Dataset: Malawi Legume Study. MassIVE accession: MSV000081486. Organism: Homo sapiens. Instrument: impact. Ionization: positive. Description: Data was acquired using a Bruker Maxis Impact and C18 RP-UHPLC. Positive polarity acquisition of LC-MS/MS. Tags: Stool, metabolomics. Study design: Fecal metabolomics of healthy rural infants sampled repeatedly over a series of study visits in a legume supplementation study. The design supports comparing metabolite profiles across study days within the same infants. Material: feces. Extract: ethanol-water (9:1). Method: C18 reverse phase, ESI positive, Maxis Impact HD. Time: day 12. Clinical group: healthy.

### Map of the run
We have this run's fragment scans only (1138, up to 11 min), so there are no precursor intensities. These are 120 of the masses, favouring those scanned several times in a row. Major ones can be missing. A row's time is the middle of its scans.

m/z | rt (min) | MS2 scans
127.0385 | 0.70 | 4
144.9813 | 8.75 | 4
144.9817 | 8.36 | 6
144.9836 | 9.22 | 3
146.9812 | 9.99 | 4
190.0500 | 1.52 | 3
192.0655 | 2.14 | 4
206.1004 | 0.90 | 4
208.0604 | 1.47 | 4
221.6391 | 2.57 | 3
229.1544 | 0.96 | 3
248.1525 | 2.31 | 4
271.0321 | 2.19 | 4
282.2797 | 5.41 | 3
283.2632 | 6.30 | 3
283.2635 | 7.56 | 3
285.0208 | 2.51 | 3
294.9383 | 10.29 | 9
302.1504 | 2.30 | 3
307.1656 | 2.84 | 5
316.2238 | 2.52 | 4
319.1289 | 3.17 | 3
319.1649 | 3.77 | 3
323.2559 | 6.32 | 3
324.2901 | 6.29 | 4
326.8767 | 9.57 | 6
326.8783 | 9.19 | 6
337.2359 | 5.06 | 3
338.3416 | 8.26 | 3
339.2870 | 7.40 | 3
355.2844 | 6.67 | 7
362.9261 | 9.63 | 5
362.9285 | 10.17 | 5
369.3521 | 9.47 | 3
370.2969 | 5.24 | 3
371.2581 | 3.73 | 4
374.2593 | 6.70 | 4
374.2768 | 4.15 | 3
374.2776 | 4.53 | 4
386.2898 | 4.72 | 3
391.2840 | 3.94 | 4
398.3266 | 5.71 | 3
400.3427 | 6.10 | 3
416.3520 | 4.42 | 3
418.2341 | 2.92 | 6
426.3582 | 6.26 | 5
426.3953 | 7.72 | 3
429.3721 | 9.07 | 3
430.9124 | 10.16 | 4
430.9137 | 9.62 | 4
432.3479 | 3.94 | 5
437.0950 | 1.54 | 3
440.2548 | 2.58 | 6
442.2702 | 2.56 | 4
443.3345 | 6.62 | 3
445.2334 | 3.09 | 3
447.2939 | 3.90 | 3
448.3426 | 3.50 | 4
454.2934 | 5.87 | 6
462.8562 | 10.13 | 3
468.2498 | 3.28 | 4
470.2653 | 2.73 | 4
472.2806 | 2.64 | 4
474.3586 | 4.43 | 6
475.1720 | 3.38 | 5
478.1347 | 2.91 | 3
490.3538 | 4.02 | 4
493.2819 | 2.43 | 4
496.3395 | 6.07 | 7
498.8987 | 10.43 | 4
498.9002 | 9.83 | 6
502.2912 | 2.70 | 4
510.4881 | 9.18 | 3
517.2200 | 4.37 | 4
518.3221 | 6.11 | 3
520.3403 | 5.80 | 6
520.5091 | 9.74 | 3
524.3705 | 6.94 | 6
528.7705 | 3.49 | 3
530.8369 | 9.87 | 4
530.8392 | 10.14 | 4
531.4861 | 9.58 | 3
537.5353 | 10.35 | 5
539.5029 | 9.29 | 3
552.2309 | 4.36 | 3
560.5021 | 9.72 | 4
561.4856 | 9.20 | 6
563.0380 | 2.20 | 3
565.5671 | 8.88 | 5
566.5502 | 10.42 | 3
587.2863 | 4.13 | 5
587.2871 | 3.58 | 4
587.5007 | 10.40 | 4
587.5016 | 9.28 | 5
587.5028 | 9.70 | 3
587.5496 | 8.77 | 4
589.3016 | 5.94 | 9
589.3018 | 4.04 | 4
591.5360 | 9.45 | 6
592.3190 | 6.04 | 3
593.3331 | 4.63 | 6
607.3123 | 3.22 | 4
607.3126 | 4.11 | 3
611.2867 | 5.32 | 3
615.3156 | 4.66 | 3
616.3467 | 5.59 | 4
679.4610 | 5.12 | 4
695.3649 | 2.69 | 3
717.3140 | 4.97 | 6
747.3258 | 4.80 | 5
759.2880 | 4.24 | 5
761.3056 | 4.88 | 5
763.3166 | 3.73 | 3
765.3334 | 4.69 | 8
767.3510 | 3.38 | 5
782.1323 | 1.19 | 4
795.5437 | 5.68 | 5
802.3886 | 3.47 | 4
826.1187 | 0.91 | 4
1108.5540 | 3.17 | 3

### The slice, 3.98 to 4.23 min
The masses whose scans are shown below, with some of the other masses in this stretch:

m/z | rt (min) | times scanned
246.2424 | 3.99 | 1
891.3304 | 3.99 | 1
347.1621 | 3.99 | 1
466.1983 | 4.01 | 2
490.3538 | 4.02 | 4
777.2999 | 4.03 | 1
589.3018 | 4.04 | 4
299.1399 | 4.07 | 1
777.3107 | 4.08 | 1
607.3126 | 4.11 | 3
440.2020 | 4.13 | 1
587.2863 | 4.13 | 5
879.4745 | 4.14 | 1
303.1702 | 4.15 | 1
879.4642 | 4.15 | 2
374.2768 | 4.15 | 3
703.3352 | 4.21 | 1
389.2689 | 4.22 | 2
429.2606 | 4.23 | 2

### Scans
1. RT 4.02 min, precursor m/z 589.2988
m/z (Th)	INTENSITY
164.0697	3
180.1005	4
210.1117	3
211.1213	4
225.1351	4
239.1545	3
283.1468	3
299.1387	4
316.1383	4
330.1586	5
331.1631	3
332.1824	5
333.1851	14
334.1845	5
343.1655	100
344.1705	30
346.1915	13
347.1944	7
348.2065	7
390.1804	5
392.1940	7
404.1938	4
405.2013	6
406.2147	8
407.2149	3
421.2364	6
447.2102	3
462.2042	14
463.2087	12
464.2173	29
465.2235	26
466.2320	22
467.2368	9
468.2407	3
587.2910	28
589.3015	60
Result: Tentatively C=CC1=C(C)C(CC2=NC(=Cc3[nH]c(CC4NC(=O)C(C)=C4CC)c(C)c3CCC(=O)O)C(CCC(=O)O)=C2C)NC1=O (C33H40N4O6, [M+H]+).
Ranked candidates for C33H40N4O6 [M+H]+:
C=CC1=C(C)C(CC2=NC(=Cc3[nH]c(CC4NC(=O)C(C)=C4CC)c(C)c3CCC(=O)O)C(CCC(=O)O)=C2C)NC1=O, p=0.53
something else, p=0.47
Assigned peaks:
m/z 211.1213 C14H15N2+
m/z 299.1387 C17H19N2O3+
m/z 330.1586 C21H20N3O+
m/z 333.1851 C23H25O2+
m/z 343.1655 C19H23N2O4+
m/z 346.1915 C22H24N3O+
m/z 348.2065 C22H26N3O+
m/z 390.1804 C23H24N3O3+
m/z 392.1940 C23H26N3O3+
m/z 405.2013 C21H29N2O6+
m/z 463.2087 C28H31O6+
m/z 464.2173 C26H30N3O5+
m/z 465.2235 C28H33O6+
m/z 466.2320 C26H32N3O5+
m/z 589.3015 precursor

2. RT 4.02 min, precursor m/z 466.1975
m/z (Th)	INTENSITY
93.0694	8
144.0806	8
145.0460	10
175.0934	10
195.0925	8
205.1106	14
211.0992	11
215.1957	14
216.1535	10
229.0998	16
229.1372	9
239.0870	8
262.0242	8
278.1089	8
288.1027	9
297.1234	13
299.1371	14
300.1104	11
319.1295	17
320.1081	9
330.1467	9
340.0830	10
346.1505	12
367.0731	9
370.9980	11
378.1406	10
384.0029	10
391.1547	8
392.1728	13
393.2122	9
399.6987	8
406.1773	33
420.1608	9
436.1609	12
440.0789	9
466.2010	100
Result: Mass differences fit C2H4O2 to 406.1773. Small ions: 144.0806 C10H10N+, 93.0694 C7H9+.

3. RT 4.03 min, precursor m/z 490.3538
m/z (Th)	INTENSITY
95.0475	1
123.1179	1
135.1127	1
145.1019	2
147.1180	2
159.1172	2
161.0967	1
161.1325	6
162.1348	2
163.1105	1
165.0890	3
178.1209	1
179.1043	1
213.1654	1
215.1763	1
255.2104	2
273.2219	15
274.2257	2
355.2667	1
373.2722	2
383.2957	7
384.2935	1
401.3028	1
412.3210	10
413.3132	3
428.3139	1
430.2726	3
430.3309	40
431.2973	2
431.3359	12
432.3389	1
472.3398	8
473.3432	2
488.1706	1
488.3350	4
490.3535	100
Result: Ion C29H48NO5+, likely [M+H]+ of C29H47NO5; structure open.
Ranked candidates for C29H47NO5 [M+H]+:
CC(=O)OC1CC(CO)CNC12OC1CC3C4CCC5CC(O)CCC5(C)C4CCC3(C)C1C2C (in silico), p=0.15
CC(=O)OC1CCC2(C)C(CCC3C2CCC2(C)C3CC3OC4(NCC(CO)CC4O)C(C)C32)C1 (in silico), p=0.03
something else, p=0.82
Assigned peaks:
m/z 145.1019 C11H13+
m/z 159.1172 C12H15+
m/z 161.1325 C12H17+
m/z 255.2104 C19H27+
m/z 273.2219 C19H29O+
m/z 373.2722 C24H37O3+
m/z 383.2957 C26H39O2+
m/z 412.3210 C27H42NO2+ (loss of C2H6O3)
m/z 430.3309 C27H44NO3+ (loss of C2H4O2)
m/z 472.3398 C29H46NO4+ (loss of H2O)
m/z 490.3535 precursor

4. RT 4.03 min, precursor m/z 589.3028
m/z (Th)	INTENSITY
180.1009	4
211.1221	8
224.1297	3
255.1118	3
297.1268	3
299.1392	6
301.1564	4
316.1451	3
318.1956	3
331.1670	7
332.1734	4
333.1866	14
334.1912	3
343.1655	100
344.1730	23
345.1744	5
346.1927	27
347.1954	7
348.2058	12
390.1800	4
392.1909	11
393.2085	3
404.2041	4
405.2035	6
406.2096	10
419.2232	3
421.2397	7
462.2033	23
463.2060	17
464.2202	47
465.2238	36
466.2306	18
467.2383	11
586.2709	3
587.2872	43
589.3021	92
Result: Ion C33H41N4O6+, likely [M+H]+ of C33H40N4O6; structure open.
Ranked candidates for C33H40N4O6 [M+H]+:
CC=C1C(=Cc2[nH]c(C=C3N=C(CC4NC(=O)C(CC)=C4C)C(C)=C3CCC(=O)O)c(CCC(=O)O)c2C)NC(=O)C1C (in silico), p=0.12
something else, p=0.88
Assigned peaks:
m/z 211.1221 C14H15N2+
m/z 299.1392 C17H19N2O3+
m/z 333.1866 C23H25O2+
m/z 343.1655 C19H23N2O4+
m/z 346.1927 C22H24N3O+
m/z 348.2058 C22H26N3O+
m/z 390.1800 C23H24N3O3+
m/z 404.2041 C22H30NO6+
m/z 406.2096 C24H28N3O3+
m/z 465.2238 C28H33O6+
m/z 466.2306 C26H32N3O5+
m/z 467.2383 C28H35O6+
m/z 589.3021 precursor

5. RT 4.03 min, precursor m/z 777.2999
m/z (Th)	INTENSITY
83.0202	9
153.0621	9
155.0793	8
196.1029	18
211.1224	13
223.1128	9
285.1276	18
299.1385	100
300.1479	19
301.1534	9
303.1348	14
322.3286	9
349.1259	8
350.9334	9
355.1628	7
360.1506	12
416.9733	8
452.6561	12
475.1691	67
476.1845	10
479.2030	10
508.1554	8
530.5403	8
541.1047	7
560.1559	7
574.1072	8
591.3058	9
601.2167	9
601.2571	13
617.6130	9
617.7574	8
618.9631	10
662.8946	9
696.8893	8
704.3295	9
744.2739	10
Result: Ion formula probably C39H45N4O13+. This scan alone may not settle the call.
Assigned peaks:
m/z 211.1224 C14H15N2+
m/z 223.1128 C16H15O+
m/z 299.1385 C17H19N2O3+
m/z 300.1479 C20H18N3+
m/z 303.1348 C16H19N2O4+
m/z 541.1047 C25H21N2O12+
m/z 560.1559 C30H26NO10+
m/z 574.1072 C28H20N3O11+

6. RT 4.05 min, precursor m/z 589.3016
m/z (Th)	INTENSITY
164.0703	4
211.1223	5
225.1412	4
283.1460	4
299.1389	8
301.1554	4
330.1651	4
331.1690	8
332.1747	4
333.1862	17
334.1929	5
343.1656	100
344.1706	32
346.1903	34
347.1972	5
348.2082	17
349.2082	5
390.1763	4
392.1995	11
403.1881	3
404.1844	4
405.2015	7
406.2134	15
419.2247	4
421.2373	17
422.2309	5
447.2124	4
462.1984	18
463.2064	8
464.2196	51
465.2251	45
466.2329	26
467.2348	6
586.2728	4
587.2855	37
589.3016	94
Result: Ion C33H41N4O6+, likely [M+H]+ of C33H40N4O6; structure open. Likely class: Tetrapyrroles and derivatives.
Ranked candidates for C33H40N4O6 [M+H]+:
CC=C1C(=Cc2[nH]c(C=C3N=C(CC4NC(=O)C(CC)=C4C)C(C)=C3CCC(=O)O)c(CCC(=O)O)c2C)NC(=O)C1C (in silico), p=0.12
something else, p=0.88
Assigned peaks:
m/z 164.0703 C9H10NO2+
m/z 211.1223 C14H15N2+
m/z 299.1389 C17H19N2O3+
m/z 301.1554 C17H21N2O3+
m/z 331.1690 C23H23O2+
m/z 332.1747 C21H22N3O+
m/z 333.1862 C23H25O2+
m/z 334.1929 C21H24N3O+
m/z 343.1656 C19H23N2O4+
m/z 346.1903 C22H24N3O+
m/z 348.2082 C22H26N3O+
m/z 349.2082 C14H29N4O6+
m/z 392.1995 C28H26NO+
m/z 405.2015 C21H29N2O6+
m/z 462.1984 C26H28N3O5+
m/z 465.2251 C28H33O6+
m/z 466.2329 C26H32N3O5+
m/z 589.3016 precursor

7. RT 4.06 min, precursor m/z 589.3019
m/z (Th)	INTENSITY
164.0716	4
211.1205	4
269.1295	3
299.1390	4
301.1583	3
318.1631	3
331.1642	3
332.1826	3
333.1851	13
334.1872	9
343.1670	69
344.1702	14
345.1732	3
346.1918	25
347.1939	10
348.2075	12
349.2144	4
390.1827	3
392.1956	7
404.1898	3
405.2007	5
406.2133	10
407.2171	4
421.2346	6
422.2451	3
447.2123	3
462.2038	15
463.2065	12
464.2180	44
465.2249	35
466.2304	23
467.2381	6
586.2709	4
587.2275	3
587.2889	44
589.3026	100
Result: Ion C33H41N4O6+, likely [M+H]+ of C33H40N4O6; structure open.
Ranked candidates for C33H40N4O6 [M+H]+:
CC=C1C(=Cc2[nH]c(C=C3N=C(CC4NC(=O)C(CC)=C4C)C(C)=C3CCC(=O)O)c(CCC(=O)O)c2C)NC(=O)C1C (in silico), p=0.12
something else, p=0.88
Assigned peaks:
m/z 164.0716 C9H10NO2+
m/z 269.1295 C16H17N2O2+
m/z 299.1390 C17H19N2O3+
m/z 301.1583 C22H21O+
m/z 318.1631 C13H24N3O6+
m/z 331.1642 C18H23N2O4+
m/z 333.1851 C23H25O2+
m/z 346.1918 C22H24N3O+
m/z 348.2075 C22H26N3O+
m/z 349.2144 C24H29O2+
m/z 390.1827 C23H24N3O3+
m/z 392.1956 C23H26N3O3+
m/z 405.2007 C21H29N2O6+
m/z 447.2123 C28H31O5+
m/z 465.2249 C28H33O6+
m/z 466.2304 C26H32N3O5+
m/z 467.2381 C28H35O6+
m/z 589.3026 precursor

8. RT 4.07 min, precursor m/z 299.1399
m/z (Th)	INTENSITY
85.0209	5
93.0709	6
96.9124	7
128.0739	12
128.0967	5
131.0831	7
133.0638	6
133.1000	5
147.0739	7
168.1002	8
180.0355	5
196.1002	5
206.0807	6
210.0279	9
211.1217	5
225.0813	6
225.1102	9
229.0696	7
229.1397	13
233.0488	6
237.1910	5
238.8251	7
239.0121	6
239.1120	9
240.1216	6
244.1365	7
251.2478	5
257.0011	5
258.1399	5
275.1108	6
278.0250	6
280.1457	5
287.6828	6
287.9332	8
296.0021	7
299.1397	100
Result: Ion formula probably C17H19N2O3+. This scan alone may not settle the call.

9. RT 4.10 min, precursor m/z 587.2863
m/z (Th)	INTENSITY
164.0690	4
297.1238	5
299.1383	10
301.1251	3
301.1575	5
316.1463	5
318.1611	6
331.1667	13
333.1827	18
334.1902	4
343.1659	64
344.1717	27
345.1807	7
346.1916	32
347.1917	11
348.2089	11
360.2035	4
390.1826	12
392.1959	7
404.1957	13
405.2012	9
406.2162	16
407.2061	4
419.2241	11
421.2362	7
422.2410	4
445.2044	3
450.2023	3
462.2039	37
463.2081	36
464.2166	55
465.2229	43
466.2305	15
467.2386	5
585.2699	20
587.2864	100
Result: Ion C33H39N4O6+, likely [M+H]+ of C33H38N4O6; structure open.
Assigned peaks:
m/z 297.1238 C17H17N2O3+
m/z 299.1383 C17H19N2O3+
m/z 301.1575 C22H21O+
m/z 334.1902 C21H24N3O+
m/z 345.1807 C19H25N2O4+
m/z 346.1916 C22H24N3O+
m/z 347.1917 C14H27N4O6+
m/z 348.2089 C22H26N3O+
m/z 392.1959 C23H26N3O3+
m/z 404.1957 C24H26N3O3+
m/z 405.2012 C21H29N2O6+
m/z 406.2162 C29H28NO+
m/z 407.2061 C23H27N4O3+
m/z 422.2410 C25H32N3O3+
m/z 445.2044 C22H29N4O6+
m/z 463.2081 C28H31O6+
m/z 464.2166 C26H30N3O5+
m/z 465.2229 C28H33O6+
m/z 466.2305 C26H32N3O5+
m/z 467.2386 C28H35O6+
m/z 587.2864 precursor

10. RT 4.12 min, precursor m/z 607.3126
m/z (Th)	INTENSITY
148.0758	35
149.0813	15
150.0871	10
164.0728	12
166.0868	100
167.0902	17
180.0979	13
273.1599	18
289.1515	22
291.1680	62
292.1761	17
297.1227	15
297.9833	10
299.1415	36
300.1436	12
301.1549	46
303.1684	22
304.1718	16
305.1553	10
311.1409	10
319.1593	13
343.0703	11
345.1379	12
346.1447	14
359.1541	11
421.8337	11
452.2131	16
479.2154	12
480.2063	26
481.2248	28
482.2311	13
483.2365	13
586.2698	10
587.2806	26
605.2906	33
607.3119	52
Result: Ion C33H43N4O7+, likely [M+H]+ of C33H42N4O7; structure open.
Assigned peaks:
m/z 148.0758 C9H10NO+
m/z 150.0871 C4H12N3O3+
m/z 166.0868 C9H12NO2+
m/z 180.0979 C5H14N3O4+
m/z 273.1599 C16H21N2O2+
m/z 292.1761 C13H26NO6+
m/z 297.1227 C17H17N2O3+
m/z 299.1415 C22H19O+
m/z 301.1549 C17H21N2O3+
m/z 303.1684 C17H23N2O3+
m/z 305.1553 C21H21O2+
m/z 319.1593 C12H23N4O6+
m/z 345.1379 C13H21N4O7+
m/z 346.1447 C22H20NO3+
m/z 359.1541 C14H23N4O7+
m/z 479.2154 C27H31N2O6+
m/z 483.2365 C28H35O7+
m/z 607.3119 precursor

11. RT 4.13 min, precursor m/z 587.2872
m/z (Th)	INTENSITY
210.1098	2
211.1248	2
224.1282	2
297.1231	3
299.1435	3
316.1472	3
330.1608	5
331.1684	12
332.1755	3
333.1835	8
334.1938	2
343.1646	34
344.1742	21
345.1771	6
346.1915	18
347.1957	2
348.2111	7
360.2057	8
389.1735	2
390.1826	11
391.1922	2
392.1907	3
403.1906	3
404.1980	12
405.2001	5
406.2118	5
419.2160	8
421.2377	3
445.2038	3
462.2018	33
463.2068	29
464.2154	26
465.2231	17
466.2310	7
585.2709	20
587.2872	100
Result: Ion C33H39N4O6+, likely [M+H]+ of C33H38N4O6; structure open.
Assigned peaks:
m/z 224.1282 C12H18NO3+
m/z 297.1231 C17H17N2O3+
m/z 299.1435 C22H19O+
m/z 316.1472 C13H22N3O6+
m/z 330.1608 C21H20N3O+
m/z 331.1684 C23H23O2+
m/z 332.1755 C21H22N3O+
m/z 333.1835 C23H25O2+
m/z 343.1646 C19H23N2O4+
m/z 344.1742 C22H22N3O+
m/z 346.1915 C22H24N3O+
m/z 348.2111 C15H30N3O6+
m/z 360.2057 C23H26N3O+
m/z 389.1735 C25H25O4+
m/z 403.1906 C26H27O4+
m/z 406.2118 C24H28N3O3+
m/z 419.2160 C22H31N2O6+
m/z 464.2154 C26H30N3O5+
m/z 465.2231 C28H33O6+
m/z 466.2310 C26H32N3O5+
m/z 587.2872 precursor

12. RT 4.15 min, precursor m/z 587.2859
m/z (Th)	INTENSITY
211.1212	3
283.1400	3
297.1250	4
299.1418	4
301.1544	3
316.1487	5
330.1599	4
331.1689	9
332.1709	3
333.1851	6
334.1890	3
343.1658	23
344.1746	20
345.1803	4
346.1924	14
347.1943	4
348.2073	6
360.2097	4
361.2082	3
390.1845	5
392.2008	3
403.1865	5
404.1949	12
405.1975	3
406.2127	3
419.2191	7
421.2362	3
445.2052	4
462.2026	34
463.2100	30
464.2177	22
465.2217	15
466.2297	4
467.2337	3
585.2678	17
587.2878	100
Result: Ion C33H39N4O6+, likely [M+H]+ of C33H38N4O6; structure open.
Assigned peaks:
m/z 211.1212 C14H15N2+
m/z 283.1400 C12H19N4O4+
m/z 299.1418 C22H19O+
m/z 301.1544 C17H21N2O3+
m/z 316.1487 C13H22N3O6+
m/z 330.1599 C21H20N3O+
m/z 331.1689 C23H23O2+
m/z 333.1851 C23H25O2+
m/z 344.1746 C22H22N3O+
m/z 346.1924 C22H24N3O+
m/z 348.2073 C22H26N3O+
m/z 360.2097 C16H30N3O6+
m/z 361.2082 C15H29N4O6+
m/z 390.1845 C28H24NO+
m/z 392.2008 C28H26NO+
m/z 404.1949 C24H26N3O3+
m/z 445.2052 C22H29N4O6+
m/z 463.2100 C28H31O6+
m/z 466.2297 C26H32N3O5+
m/z 467.2337 C30H31N2O3+
m/z 587.2878 precursor

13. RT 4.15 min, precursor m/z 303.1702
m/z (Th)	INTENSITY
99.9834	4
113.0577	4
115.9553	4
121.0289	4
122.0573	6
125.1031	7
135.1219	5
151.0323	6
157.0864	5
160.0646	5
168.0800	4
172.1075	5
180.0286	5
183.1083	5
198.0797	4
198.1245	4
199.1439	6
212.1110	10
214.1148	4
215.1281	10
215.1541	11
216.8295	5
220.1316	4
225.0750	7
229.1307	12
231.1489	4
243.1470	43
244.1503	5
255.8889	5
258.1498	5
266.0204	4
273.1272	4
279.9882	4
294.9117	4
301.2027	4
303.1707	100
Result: Ion C17H23N2O3+, likely [M+H]+ of C17H22N2O3; structure open.

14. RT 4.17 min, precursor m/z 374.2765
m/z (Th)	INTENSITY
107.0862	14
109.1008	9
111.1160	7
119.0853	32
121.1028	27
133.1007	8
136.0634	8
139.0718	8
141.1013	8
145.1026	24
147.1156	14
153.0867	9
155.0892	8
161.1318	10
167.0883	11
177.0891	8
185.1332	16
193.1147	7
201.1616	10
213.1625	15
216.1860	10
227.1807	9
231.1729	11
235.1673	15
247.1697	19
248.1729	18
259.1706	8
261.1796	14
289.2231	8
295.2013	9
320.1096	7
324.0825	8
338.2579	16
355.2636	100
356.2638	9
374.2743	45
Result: Small ions: 161.1318 C12H17+, 133.1007 C10H13+, 119.0853 C9H11+, 111.1160 C8H15+, 109.1008 C8H13+, 107.0862 C8H11+.

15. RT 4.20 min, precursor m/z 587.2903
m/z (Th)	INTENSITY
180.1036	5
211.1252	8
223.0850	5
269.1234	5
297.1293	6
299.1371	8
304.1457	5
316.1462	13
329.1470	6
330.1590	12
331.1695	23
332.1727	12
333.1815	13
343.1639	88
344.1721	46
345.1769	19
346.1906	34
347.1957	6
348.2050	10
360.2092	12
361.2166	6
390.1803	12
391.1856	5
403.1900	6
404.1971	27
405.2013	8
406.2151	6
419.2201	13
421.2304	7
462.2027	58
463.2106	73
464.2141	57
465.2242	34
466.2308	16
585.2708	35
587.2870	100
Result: Ion C33H39N4O6+, likely [M+H]+ of C33H38N4O6; structure open.
Assigned peaks:
m/z 223.0850 C14H11N2O+
m/z 269.1234 C11H17N4O4+
m/z 299.1371 C17H19N2O3+
m/z 330.1590 C21H20N3O+
m/z 331.1695 C23H23O2+
m/z 333.1815 C18H25N2O4+
m/z 343.1639 C19H23N2O4+
m/z 346.1906 C22H24N3O+
m/z 348.2050 C22H26N3O+
m/z 360.2092 C23H26N3O+
m/z 361.2166 C25H29O2+
m/z 390.1803 C23H24N3O3+
m/z 403.1900 C26H27O4+
m/z 406.2151 C29H28NO+
m/z 421.2304 C22H33N2O6+
m/z 463.2106 C28H31O6+
m/z 464.2141 C26H30N3O5+
m/z 466.2308 C26H32N3O5+
m/z 587.2870 precursor

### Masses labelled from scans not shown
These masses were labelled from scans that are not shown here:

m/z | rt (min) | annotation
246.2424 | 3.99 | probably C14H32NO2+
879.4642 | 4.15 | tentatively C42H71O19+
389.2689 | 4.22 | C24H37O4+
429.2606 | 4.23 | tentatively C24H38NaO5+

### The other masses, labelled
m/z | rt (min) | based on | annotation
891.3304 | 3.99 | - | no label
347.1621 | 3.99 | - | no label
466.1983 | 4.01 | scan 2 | no label
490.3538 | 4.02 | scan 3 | probably C29H47NO5 [M+H]+
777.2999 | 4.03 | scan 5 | tentatively C39H45N4O13+
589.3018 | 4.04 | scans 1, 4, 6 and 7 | tentatively C=CC1=C(C)C(CC2=NC(=Cc3[nH]c(CC4NC(=O)C(C)=C4CC)c(C)c3CCC(=O)O)C(CCC(=O)O)=C2C)NC1=O, C33H40N4O6 [M+H]+
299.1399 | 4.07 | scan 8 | tentatively C17H19N2O3+
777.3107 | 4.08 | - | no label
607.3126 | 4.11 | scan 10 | probably C33H42N4O7 [M+H]+
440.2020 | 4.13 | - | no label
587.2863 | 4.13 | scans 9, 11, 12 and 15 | probably C33H38N4O6 [M+H]+
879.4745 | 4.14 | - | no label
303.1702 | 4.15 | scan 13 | probably C17H22N2O3 [M+H]+
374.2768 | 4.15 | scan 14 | no label
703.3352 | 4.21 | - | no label